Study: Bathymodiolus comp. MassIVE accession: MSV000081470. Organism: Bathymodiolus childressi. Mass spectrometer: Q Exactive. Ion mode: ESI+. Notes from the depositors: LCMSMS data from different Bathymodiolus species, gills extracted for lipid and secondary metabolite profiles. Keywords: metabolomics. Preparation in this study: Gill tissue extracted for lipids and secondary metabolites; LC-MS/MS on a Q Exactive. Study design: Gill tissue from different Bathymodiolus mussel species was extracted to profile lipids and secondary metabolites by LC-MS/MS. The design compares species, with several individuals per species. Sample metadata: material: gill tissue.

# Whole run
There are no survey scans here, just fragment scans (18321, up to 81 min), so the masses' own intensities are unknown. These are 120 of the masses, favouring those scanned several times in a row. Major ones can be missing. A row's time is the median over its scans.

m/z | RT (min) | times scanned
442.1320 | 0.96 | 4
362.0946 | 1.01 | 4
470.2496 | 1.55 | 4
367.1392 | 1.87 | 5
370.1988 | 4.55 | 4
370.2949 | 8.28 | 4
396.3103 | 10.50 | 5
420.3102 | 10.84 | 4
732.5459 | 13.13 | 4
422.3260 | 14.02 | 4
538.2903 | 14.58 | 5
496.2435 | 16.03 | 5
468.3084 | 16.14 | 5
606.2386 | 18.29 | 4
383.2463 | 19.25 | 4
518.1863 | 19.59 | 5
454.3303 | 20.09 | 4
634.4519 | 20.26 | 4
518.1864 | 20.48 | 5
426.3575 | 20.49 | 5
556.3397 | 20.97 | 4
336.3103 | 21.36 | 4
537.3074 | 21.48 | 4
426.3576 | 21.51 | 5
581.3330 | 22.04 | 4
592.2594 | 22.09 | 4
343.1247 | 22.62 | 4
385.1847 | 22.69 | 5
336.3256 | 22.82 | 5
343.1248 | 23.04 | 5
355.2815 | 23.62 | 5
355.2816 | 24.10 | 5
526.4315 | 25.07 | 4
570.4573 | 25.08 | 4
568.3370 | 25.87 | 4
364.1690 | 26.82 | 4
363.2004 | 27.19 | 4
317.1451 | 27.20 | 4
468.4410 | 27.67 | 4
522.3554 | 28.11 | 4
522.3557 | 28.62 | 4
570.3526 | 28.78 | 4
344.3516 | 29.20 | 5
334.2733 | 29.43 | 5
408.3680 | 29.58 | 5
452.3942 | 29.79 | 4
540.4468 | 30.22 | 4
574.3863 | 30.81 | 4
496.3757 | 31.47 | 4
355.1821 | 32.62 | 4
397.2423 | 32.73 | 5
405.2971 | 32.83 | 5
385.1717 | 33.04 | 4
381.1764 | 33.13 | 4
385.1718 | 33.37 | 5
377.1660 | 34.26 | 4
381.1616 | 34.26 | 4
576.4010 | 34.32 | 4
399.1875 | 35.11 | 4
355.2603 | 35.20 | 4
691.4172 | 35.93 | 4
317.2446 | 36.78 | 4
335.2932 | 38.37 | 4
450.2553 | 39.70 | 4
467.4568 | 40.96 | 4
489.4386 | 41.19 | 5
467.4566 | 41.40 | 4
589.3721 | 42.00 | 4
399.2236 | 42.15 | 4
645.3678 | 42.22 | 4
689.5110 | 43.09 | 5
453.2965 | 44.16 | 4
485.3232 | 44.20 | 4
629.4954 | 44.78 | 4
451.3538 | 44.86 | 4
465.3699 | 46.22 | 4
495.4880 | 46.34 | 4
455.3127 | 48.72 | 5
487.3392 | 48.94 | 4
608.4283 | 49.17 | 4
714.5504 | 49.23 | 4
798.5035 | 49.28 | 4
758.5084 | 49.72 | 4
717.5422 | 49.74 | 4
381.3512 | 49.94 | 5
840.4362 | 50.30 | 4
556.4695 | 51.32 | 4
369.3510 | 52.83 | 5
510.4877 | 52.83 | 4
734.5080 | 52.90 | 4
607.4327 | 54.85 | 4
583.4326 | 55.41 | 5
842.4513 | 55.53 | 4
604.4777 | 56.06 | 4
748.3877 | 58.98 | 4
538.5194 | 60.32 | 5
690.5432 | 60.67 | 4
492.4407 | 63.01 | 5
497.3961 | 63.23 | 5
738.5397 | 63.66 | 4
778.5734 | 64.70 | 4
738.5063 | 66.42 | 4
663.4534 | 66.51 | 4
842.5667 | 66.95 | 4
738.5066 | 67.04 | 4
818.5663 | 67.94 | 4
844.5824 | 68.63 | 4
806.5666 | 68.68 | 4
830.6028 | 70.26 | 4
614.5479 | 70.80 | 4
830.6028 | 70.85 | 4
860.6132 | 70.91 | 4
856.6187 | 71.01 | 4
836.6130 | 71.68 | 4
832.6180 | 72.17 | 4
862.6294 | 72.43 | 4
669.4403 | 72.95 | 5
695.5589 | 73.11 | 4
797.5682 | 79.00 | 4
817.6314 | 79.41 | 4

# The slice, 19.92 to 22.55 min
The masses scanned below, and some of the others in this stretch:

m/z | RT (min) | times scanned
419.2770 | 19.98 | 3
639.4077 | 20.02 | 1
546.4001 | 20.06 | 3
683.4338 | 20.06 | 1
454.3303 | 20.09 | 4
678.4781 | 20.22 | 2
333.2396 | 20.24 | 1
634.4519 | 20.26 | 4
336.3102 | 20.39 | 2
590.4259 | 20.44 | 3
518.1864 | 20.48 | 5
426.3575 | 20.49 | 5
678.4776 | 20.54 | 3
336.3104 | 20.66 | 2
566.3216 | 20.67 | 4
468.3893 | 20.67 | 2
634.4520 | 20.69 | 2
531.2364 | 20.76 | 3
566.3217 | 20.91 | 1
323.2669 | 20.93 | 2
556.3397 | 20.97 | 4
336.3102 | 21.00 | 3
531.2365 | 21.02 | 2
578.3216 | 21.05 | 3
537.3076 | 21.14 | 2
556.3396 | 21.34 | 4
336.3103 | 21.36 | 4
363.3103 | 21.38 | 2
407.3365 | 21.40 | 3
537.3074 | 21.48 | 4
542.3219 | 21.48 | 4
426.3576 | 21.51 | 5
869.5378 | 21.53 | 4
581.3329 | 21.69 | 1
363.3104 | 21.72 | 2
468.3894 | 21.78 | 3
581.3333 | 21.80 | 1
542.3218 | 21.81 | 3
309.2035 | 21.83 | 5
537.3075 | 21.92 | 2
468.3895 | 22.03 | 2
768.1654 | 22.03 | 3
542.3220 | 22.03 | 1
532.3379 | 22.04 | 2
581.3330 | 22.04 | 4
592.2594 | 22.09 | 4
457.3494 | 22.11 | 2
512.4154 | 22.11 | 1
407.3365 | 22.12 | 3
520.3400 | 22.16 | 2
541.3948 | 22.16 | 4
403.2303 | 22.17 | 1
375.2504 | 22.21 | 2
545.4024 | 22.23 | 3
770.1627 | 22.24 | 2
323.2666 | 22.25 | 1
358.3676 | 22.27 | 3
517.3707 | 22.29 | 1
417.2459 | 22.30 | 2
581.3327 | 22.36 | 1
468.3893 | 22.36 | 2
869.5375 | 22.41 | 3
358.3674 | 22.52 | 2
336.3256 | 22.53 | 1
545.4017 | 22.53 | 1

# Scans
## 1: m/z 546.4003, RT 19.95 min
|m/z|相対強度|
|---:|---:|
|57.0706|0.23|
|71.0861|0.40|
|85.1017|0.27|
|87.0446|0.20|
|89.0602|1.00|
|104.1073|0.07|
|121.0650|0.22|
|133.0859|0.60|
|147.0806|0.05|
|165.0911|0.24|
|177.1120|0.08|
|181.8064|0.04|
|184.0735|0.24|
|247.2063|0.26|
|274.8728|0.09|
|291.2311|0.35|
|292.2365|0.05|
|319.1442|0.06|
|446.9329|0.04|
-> C29H56NO8+; most likely C29H52O8 as [M+NH4]+. No structure assigned.
Ranked candidates for C29H52O8 [M+NH4]+:
49% CCCCCCCCCc1ccc(OCCOCCOCCOCCOCCOCCOCCO)cc1
6% CCCCCCC(C)(C)c1ccc(OCCOCCOCCOCCOCCOCCOCCO)cc1
5% CCC(C)CCC(CC)c1ccc(OCCOCCOCCOCCOCCOCCOCCO)cc1
3% CC(C)CCCCCCc1ccc(OCCOCCOCCOCCOCCOCCOCCO)cc1
37% other
Fragment ions:
247.2063: C17H27O+
165.0911: C10H13O2+
147.0806: C10H11O+
121.0650: C8H9O+
87.0446: C4H7O2+
85.1017: C6H13+
71.0861: C5H11+
57.0706: C4H9+

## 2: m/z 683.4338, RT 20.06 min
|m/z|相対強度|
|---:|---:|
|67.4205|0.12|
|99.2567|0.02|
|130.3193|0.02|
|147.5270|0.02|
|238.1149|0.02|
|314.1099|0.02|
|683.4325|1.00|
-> Ion formula C35H64NaO11+; adduct and structure open. This ion alone may not settle the call.

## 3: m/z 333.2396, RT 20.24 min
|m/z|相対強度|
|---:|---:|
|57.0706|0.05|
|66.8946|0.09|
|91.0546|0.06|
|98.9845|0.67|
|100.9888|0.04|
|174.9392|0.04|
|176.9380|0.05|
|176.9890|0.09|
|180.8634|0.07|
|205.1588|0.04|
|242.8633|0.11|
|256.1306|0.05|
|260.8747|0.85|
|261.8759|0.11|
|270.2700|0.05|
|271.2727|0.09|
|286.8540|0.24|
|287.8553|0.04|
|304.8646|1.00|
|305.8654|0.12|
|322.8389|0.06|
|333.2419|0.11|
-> Low-mass fragments fit 91.0546 C7H7+, 57.0706 C4H9+.

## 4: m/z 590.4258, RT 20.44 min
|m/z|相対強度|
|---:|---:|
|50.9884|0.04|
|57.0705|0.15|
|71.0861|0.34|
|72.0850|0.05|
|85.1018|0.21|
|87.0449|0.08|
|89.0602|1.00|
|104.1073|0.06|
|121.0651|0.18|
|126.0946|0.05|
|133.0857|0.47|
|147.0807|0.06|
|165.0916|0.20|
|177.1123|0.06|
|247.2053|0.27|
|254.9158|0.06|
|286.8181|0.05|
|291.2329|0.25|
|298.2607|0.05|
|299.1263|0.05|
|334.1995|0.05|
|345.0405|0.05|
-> Ion formula C31H60NO9+; adduct and structure open.
Fragment ions:
291.2329: C19H31O2+
165.0916: C10H13O2+
147.0807: C10H11O+
121.0651: C8H9O+
87.0449: C4H7O2+
85.1018: C6H13+
71.0861: C5H11+
57.0705: C4H9+

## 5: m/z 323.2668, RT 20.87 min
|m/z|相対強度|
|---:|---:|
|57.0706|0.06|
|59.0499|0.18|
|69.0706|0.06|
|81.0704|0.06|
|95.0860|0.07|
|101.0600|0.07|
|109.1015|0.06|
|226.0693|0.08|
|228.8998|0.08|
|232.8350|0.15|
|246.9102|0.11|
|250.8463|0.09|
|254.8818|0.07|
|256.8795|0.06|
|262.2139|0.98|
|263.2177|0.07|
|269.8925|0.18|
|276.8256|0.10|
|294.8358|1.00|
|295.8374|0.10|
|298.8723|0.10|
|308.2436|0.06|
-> Low-mass fragments fit 109.1015 C8H13+, 101.0600 C5H9O2+, 95.0860 C7H11+, 81.0704 C6H9+, 69.0706 C5H9+, 57.0706 C4H9+.

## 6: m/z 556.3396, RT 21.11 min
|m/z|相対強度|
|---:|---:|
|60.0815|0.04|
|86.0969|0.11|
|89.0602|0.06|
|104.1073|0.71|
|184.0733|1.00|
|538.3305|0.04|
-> Lipid: LPC 21:5 (C29H50NO7P, [M+H]+).
Fragment ions:
538.3305: C29H49NO6P+ (loss of H2O)
184.0733: C5H15NO4P+
104.1073: C5H14NO+
86.0969: C5H12N+

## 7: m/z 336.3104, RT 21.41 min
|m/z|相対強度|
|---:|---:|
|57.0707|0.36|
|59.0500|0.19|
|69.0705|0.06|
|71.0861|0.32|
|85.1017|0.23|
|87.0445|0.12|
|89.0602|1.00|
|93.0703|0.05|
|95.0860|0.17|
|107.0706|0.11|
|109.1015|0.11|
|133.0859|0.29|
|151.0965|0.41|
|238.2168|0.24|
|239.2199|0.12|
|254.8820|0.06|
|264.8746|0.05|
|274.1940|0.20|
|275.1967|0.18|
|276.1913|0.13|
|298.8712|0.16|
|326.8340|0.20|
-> Ion formula C18H42NO4+; adduct and structure open.
Fragment ions:
238.2168: C15H28NO+
151.0965: C6H15O4+ (loss of C12H27N)
109.1015: C8H13+
107.0706: C4H11O3+
95.0860: C7H11+
93.0703: C7H9+
87.0445: C4H7O2+
85.1017: C6H13+
71.0861: C5H11+
69.0705: C5H9+
59.0500: C3H7O+
57.0707: C4H9+

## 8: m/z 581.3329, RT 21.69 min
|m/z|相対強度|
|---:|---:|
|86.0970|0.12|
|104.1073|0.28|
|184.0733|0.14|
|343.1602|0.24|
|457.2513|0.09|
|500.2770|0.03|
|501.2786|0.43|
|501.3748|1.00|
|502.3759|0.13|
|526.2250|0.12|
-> Low-mass fragments fit 104.1073 C5H14NO+, 86.0970 C5H12N+. Often a marker: 104.1073 (choline); isomers are possible.

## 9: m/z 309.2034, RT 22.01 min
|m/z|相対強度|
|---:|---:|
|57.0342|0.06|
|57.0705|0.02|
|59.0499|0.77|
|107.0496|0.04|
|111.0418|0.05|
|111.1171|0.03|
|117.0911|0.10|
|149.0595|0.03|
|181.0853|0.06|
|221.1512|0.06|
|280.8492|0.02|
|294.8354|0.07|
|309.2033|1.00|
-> [M+Na]+ of C16H30O4; best candidate, uncertain: 2,2,4-Trimethyl-1,3-pentadienol diisobutyrate, CC(C)C(=O)OCC(C)(C)C(OC(=O)C(C)C)C(C)C.
Ranked candidates for C16H30O4 [M+Na]+:
52% 2,2,4-Trimethyl-1,3-pentadienol diisobutyrate, CC(C)C(=O)OCC(C)(C)C(OC(=O)C(C)C)C(C)C
48% other
Fragment ions:
309.2033: C16H30NaO4+ (precursor)
221.1512: C12H22NaO2+ (loss of C4H8O2)
117.0911: C6H13O2+ (loss of C10H17NaO2)
111.0418: C4H8NaO2+ (loss of C12H22O2)
107.0496: C7H7O+
59.0499: C3H7O+
57.0342: C3H5O+

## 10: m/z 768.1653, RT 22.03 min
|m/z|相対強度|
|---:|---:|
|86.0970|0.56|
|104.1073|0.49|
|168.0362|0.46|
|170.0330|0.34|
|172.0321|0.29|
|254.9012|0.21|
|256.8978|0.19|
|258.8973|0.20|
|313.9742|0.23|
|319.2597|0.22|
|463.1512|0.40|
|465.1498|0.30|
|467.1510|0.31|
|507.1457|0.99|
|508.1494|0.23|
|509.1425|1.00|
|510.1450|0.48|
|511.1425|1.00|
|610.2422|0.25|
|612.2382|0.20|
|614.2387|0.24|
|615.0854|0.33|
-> Low-mass fragments fit 104.1073 C5H14NO+, 86.0970 C5H12N+. Often a marker: 104.1073 (choline), 86.0970 (leucine or isoleucine immonium); isomers are possible.

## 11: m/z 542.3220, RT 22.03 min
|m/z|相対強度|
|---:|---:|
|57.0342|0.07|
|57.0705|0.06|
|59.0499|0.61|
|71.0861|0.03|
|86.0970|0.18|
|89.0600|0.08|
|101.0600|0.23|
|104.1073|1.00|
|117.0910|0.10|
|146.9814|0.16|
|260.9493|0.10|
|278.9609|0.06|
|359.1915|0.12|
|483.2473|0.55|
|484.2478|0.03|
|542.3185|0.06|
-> C26H50NNaO7P+; most likely C26H50NO7P as [M+Na]+. No structure assigned.
Fragment ions:
542.3185: C26H50NNaO7P+ (precursor)
146.9814: C2H5NaO4P+
117.0910: C6H13O2+
104.1073: C5H14NO+
101.0600: C5H9O2+
86.0970: C5H12N+
59.0499: C3H7O+
57.0705: C4H9+
57.0342: C3H5O+

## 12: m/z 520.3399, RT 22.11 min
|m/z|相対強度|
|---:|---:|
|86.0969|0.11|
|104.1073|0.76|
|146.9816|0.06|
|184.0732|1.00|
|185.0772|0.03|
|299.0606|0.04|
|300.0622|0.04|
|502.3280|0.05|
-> C26H51NO7P+; most likely C26H50NO7P as [M+H]+. No structure assigned. Class: Glycerophospholipids.
Fragment ions:
184.0732: C5H15NO4P+
104.1073: C5H14NO+
86.0969: C5H12N+

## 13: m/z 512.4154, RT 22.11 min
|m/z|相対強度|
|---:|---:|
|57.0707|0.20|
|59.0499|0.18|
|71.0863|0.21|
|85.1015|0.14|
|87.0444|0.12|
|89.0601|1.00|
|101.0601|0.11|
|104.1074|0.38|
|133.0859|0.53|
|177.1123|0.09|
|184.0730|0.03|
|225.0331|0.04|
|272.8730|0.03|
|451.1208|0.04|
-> Ion formula C26H58NO8+; adduct and structure open. Class: Organooxygen compounds.
Fragment ions:
177.1123: C8H17O4+
133.0859: C6H13O3+
101.0601: C5H9O2+
89.0601: C4H9O2+
87.0444: C4H7O2+
85.1015: C6H13+
71.0863: C5H11+
59.0499: C3H7O+
57.0707: C4H9+

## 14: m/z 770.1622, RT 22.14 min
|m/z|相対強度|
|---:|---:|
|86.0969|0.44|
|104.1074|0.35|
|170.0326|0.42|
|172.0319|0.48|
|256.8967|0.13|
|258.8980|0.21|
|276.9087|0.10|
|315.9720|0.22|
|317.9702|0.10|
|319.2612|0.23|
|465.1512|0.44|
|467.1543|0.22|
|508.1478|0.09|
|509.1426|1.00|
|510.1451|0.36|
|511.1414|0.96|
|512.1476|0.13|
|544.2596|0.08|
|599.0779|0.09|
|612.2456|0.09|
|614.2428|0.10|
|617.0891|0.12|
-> Low-mass fragments fit 104.1074 C5H14NO+, 86.0969 C5H12N+. Often a marker: 104.1074 (choline), 86.0969 (leucine or isoleucine immonium); isomers are possible.

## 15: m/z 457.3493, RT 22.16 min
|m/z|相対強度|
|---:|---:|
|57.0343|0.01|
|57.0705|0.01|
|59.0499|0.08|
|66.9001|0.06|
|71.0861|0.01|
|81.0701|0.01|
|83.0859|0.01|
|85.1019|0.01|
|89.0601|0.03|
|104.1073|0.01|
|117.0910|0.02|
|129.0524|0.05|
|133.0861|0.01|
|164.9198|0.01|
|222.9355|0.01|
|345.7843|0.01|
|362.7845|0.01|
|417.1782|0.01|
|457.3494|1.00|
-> Low-mass fragments fit 133.0861 C6H13O3+, 117.0910 C6H13O2+, 104.1073 C5H14NO+, 89.0601 C4H9O2+, 85.1019 C6H13+, 83.0859 C6H11+, 81.0701 C6H9+, 71.0861 C5H11+, 57.0705 C4H9+. Often a marker: 89.0601 (polyethylene glycol unit); isomers are possible.

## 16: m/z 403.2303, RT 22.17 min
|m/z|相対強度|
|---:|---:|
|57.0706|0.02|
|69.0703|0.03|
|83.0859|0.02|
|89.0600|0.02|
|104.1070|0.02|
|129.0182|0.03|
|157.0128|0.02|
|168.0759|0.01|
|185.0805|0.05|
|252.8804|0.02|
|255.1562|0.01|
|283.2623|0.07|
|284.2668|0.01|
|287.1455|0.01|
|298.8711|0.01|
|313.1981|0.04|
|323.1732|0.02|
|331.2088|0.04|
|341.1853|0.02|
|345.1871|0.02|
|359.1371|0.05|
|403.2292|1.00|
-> Low-mass fragments fit 104.1070 C5H14NO+, 89.0600 C4H9O2+, 83.0859 C6H11+, 69.0703 C5H9+, 57.0706 C4H9+. Often a marker: 104.1070 (choline), 89.0600 (polyethylene glycol unit); isomers are possible.

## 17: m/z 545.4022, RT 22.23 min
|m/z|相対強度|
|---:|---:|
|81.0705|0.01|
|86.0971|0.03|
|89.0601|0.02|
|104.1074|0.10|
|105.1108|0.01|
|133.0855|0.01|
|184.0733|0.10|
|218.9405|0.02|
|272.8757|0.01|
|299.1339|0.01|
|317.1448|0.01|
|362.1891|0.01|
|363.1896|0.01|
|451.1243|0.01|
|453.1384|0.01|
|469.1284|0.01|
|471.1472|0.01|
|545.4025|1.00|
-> Low-mass fragments fit 104.1074 C5H14NO+, 89.0601 C4H9O2+, 86.0971 C5H12N+, 81.0705 C6H9+. Often a marker: 104.1074 (choline), 89.0601 (polyethylene glycol unit); isomers are possible.

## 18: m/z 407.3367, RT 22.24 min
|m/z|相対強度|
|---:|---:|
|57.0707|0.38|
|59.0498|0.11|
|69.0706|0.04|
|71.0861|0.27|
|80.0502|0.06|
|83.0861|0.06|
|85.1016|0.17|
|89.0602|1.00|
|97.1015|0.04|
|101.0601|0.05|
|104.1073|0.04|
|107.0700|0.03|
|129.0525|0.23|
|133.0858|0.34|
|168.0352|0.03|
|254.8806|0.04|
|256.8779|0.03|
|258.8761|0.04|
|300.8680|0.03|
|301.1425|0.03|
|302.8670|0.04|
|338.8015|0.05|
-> C22H47O6+; most likely C22H46O6 as [M+H]+. No structure assigned.
Fragment ions:
101.0601: C5H9O2+
97.1015: C7H13+
85.1016: C6H13+
83.0861: C6H11+
71.0861: C5H11+
69.0706: C5H9+
59.0498: C3H7O+
57.0707: C4H9+

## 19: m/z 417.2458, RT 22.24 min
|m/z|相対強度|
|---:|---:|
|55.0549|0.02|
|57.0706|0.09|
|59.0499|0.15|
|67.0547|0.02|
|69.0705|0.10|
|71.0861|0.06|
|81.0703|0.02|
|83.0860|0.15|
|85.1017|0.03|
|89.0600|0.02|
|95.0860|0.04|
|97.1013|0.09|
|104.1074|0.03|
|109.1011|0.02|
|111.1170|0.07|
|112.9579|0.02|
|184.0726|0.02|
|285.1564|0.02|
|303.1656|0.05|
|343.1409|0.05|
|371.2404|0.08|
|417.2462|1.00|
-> Precursor loses CH2O2 to 371.2404. Low-mass fragments fit 111.1170 C8H15+, 109.1011 C8H13+, 104.1074 C5H14NO+, 97.1013 C7H13+, 95.0860 C7H11+, 89.0600 C4H9O2+, 85.1017 C6H13+, 83.0860 C6H11+, 81.0703 C6H9+, 71.0861 C5H11+, 69.0705 C5H9+, 67.0547 C5H7+, 55.0549 C4H7+. Often a marker: 104.1074 (choline); isomers are possible.

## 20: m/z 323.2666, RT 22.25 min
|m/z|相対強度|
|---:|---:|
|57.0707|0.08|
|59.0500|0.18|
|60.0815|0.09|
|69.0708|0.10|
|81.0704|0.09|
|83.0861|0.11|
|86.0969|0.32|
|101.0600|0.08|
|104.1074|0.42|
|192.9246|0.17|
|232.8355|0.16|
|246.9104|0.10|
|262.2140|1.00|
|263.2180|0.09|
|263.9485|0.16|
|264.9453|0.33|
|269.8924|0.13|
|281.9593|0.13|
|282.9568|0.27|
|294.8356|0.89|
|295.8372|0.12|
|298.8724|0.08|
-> Low-mass fragments fit 104.1074 C5H14NO+, 101.0600 C5H9O2+, 86.0969 C5H12N+, 83.0861 C6H11+, 81.0704 C6H9+, 60.0815 C3H10N+. Often a marker: 104.1074 (choline), 86.0969 (leucine or isoleucine immonium); isomers are possible.

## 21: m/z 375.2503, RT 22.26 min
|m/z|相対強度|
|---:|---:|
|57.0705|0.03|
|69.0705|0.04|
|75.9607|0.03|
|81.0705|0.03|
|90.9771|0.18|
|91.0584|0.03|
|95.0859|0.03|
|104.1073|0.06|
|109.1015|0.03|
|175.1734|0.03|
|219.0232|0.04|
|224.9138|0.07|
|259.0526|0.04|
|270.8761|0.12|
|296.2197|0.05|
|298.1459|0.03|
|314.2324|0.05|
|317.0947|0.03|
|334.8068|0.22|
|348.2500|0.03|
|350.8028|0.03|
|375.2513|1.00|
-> Low-mass fragments fit 109.1015 C8H13+, 104.1073 C5H14NO+, 95.0859 C7H11+, 81.0705 C6H9+, 69.0705 C5H9+, 57.0705 C4H9+. Often a marker: 104.1073 (choline); isomers are possible.

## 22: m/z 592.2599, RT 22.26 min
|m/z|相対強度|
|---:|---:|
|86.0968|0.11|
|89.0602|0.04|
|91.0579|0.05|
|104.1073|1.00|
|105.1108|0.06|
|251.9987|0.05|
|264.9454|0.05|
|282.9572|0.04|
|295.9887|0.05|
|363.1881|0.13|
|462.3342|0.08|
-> Low-mass fragments fit 104.1073 C5H14NO+, 86.0968 C5H12N+. Often a marker: 104.1073 (choline); isomers are possible.

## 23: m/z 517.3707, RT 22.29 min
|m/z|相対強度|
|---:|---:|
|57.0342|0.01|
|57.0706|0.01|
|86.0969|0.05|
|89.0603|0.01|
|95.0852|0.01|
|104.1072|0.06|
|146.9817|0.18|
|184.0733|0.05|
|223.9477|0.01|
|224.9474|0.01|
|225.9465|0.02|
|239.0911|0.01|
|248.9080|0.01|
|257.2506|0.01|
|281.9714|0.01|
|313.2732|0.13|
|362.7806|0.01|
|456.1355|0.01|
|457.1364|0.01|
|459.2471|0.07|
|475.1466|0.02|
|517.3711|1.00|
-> Low-mass fragments fit 104.1072 C5H14NO+, 89.0603 C4H9O2+, 86.0969 C5H12N+, 57.0706 C4H9+. Often a marker: 104.1072 (choline); isomers are possible.

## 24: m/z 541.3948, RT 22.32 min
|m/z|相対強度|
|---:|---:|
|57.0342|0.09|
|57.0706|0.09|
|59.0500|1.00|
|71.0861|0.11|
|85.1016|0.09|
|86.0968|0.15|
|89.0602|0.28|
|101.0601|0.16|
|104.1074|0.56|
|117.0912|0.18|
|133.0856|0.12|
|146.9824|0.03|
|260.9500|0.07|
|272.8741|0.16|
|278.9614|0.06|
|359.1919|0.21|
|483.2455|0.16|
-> Low-mass fragments fit 117.0912 C6H13O2+, 104.1074 C5H14NO+, 101.0601 C5H9O2+, 89.0602 C4H9O2+, 86.0968 C5H12N+, 85.1016 C6H13+, 71.0861 C5H11+, 57.0706 C4H9+, 57.0342 C3H5O+. Often a marker: 104.1074 (choline), 89.0602 (polyethylene glycol unit); isomers are possible.

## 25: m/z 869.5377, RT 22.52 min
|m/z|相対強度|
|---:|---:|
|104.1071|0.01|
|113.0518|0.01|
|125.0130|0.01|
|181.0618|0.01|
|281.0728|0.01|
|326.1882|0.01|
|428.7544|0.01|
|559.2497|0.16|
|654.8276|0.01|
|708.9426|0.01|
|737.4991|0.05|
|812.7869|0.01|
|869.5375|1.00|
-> Precursor loses C5H8O4 to 737.4991. Low-mass fragments fit 104.1071 C5H14NO+.

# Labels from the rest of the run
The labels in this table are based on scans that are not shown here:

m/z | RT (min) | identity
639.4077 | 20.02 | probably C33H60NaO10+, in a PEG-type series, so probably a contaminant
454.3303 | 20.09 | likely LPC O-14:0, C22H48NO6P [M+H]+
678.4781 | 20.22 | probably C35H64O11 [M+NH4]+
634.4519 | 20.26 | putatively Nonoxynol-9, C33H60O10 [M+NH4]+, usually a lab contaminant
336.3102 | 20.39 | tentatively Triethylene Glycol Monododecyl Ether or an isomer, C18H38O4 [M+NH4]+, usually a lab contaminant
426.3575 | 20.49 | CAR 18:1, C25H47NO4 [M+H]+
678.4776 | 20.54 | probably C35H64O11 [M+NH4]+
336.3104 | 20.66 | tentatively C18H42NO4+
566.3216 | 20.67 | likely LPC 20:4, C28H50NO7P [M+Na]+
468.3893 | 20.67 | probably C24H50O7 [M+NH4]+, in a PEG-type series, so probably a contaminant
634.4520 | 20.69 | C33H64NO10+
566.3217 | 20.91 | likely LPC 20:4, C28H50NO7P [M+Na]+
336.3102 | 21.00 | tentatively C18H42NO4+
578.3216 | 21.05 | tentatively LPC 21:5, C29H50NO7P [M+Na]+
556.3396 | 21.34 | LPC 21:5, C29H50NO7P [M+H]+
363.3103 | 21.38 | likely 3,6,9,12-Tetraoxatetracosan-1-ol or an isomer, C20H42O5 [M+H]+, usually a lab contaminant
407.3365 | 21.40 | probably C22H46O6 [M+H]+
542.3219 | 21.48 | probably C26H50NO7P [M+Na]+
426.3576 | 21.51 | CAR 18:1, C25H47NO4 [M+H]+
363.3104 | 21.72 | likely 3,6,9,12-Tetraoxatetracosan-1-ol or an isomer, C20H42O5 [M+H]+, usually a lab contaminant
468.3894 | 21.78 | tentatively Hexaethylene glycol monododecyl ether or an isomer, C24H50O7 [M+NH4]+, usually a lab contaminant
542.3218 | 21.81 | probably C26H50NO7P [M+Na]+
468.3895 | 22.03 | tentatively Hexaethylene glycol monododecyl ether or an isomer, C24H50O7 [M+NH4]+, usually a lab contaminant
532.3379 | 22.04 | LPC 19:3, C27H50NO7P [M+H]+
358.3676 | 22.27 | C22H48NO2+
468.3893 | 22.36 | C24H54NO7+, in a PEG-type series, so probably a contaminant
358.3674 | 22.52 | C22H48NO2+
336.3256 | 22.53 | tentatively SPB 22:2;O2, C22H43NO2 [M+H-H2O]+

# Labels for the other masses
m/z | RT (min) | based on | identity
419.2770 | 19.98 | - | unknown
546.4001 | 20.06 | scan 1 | probably C29H52O8 [M+NH4]+
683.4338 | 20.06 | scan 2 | probably C35H64NaO11+, in a PEG-type series, so probably a contaminant
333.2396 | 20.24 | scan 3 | unknown
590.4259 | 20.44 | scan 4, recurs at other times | C31H60NO9+ (perhaps background, or a peak's tail)
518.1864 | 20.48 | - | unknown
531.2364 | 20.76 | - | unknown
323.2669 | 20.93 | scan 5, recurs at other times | unknown (perhaps background, or a peak's tail)
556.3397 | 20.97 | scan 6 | LPC 21:5, C29H50NO7P [M+H]+
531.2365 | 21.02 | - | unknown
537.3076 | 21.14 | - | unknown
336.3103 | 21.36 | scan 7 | C18H42NO4+
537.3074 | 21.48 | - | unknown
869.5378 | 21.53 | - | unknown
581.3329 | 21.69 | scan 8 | unknown
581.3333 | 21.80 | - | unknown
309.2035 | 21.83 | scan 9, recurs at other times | tentatively 2,2,4-Trimethyl-1,3-pentadienol diisobutyrate, C16H30O4 [M+Na]+, usually a lab contaminant (perhaps background, or a peak's tail)
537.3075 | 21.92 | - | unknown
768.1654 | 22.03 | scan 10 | unknown
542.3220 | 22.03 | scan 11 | probably C26H50NO7P [M+Na]+
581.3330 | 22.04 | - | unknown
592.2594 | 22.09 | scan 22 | unknown
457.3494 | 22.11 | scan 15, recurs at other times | unknown (perhaps background, or a peak's tail)
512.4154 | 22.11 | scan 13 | C26H58NO8+, in a PEG-type series, so probably a contaminant
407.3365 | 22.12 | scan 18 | probably C22H46O6 [M+H]+
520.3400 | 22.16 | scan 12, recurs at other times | probably C26H50NO7P [M+H]+ (perhaps background, or a peak's tail)
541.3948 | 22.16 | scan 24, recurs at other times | unknown (perhaps background, or a peak's tail)
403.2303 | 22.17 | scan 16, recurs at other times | unknown (perhaps background, or a peak's tail)
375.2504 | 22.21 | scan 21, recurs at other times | unknown (perhaps background, or a peak's tail)
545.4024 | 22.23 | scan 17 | unknown
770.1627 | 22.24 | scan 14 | unknown
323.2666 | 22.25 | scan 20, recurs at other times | unknown (perhaps background, or a peak's tail)
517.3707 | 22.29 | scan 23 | unknown
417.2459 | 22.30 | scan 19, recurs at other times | unknown (perhaps background, or a peak's tail)
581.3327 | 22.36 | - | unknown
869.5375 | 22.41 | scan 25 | unknown
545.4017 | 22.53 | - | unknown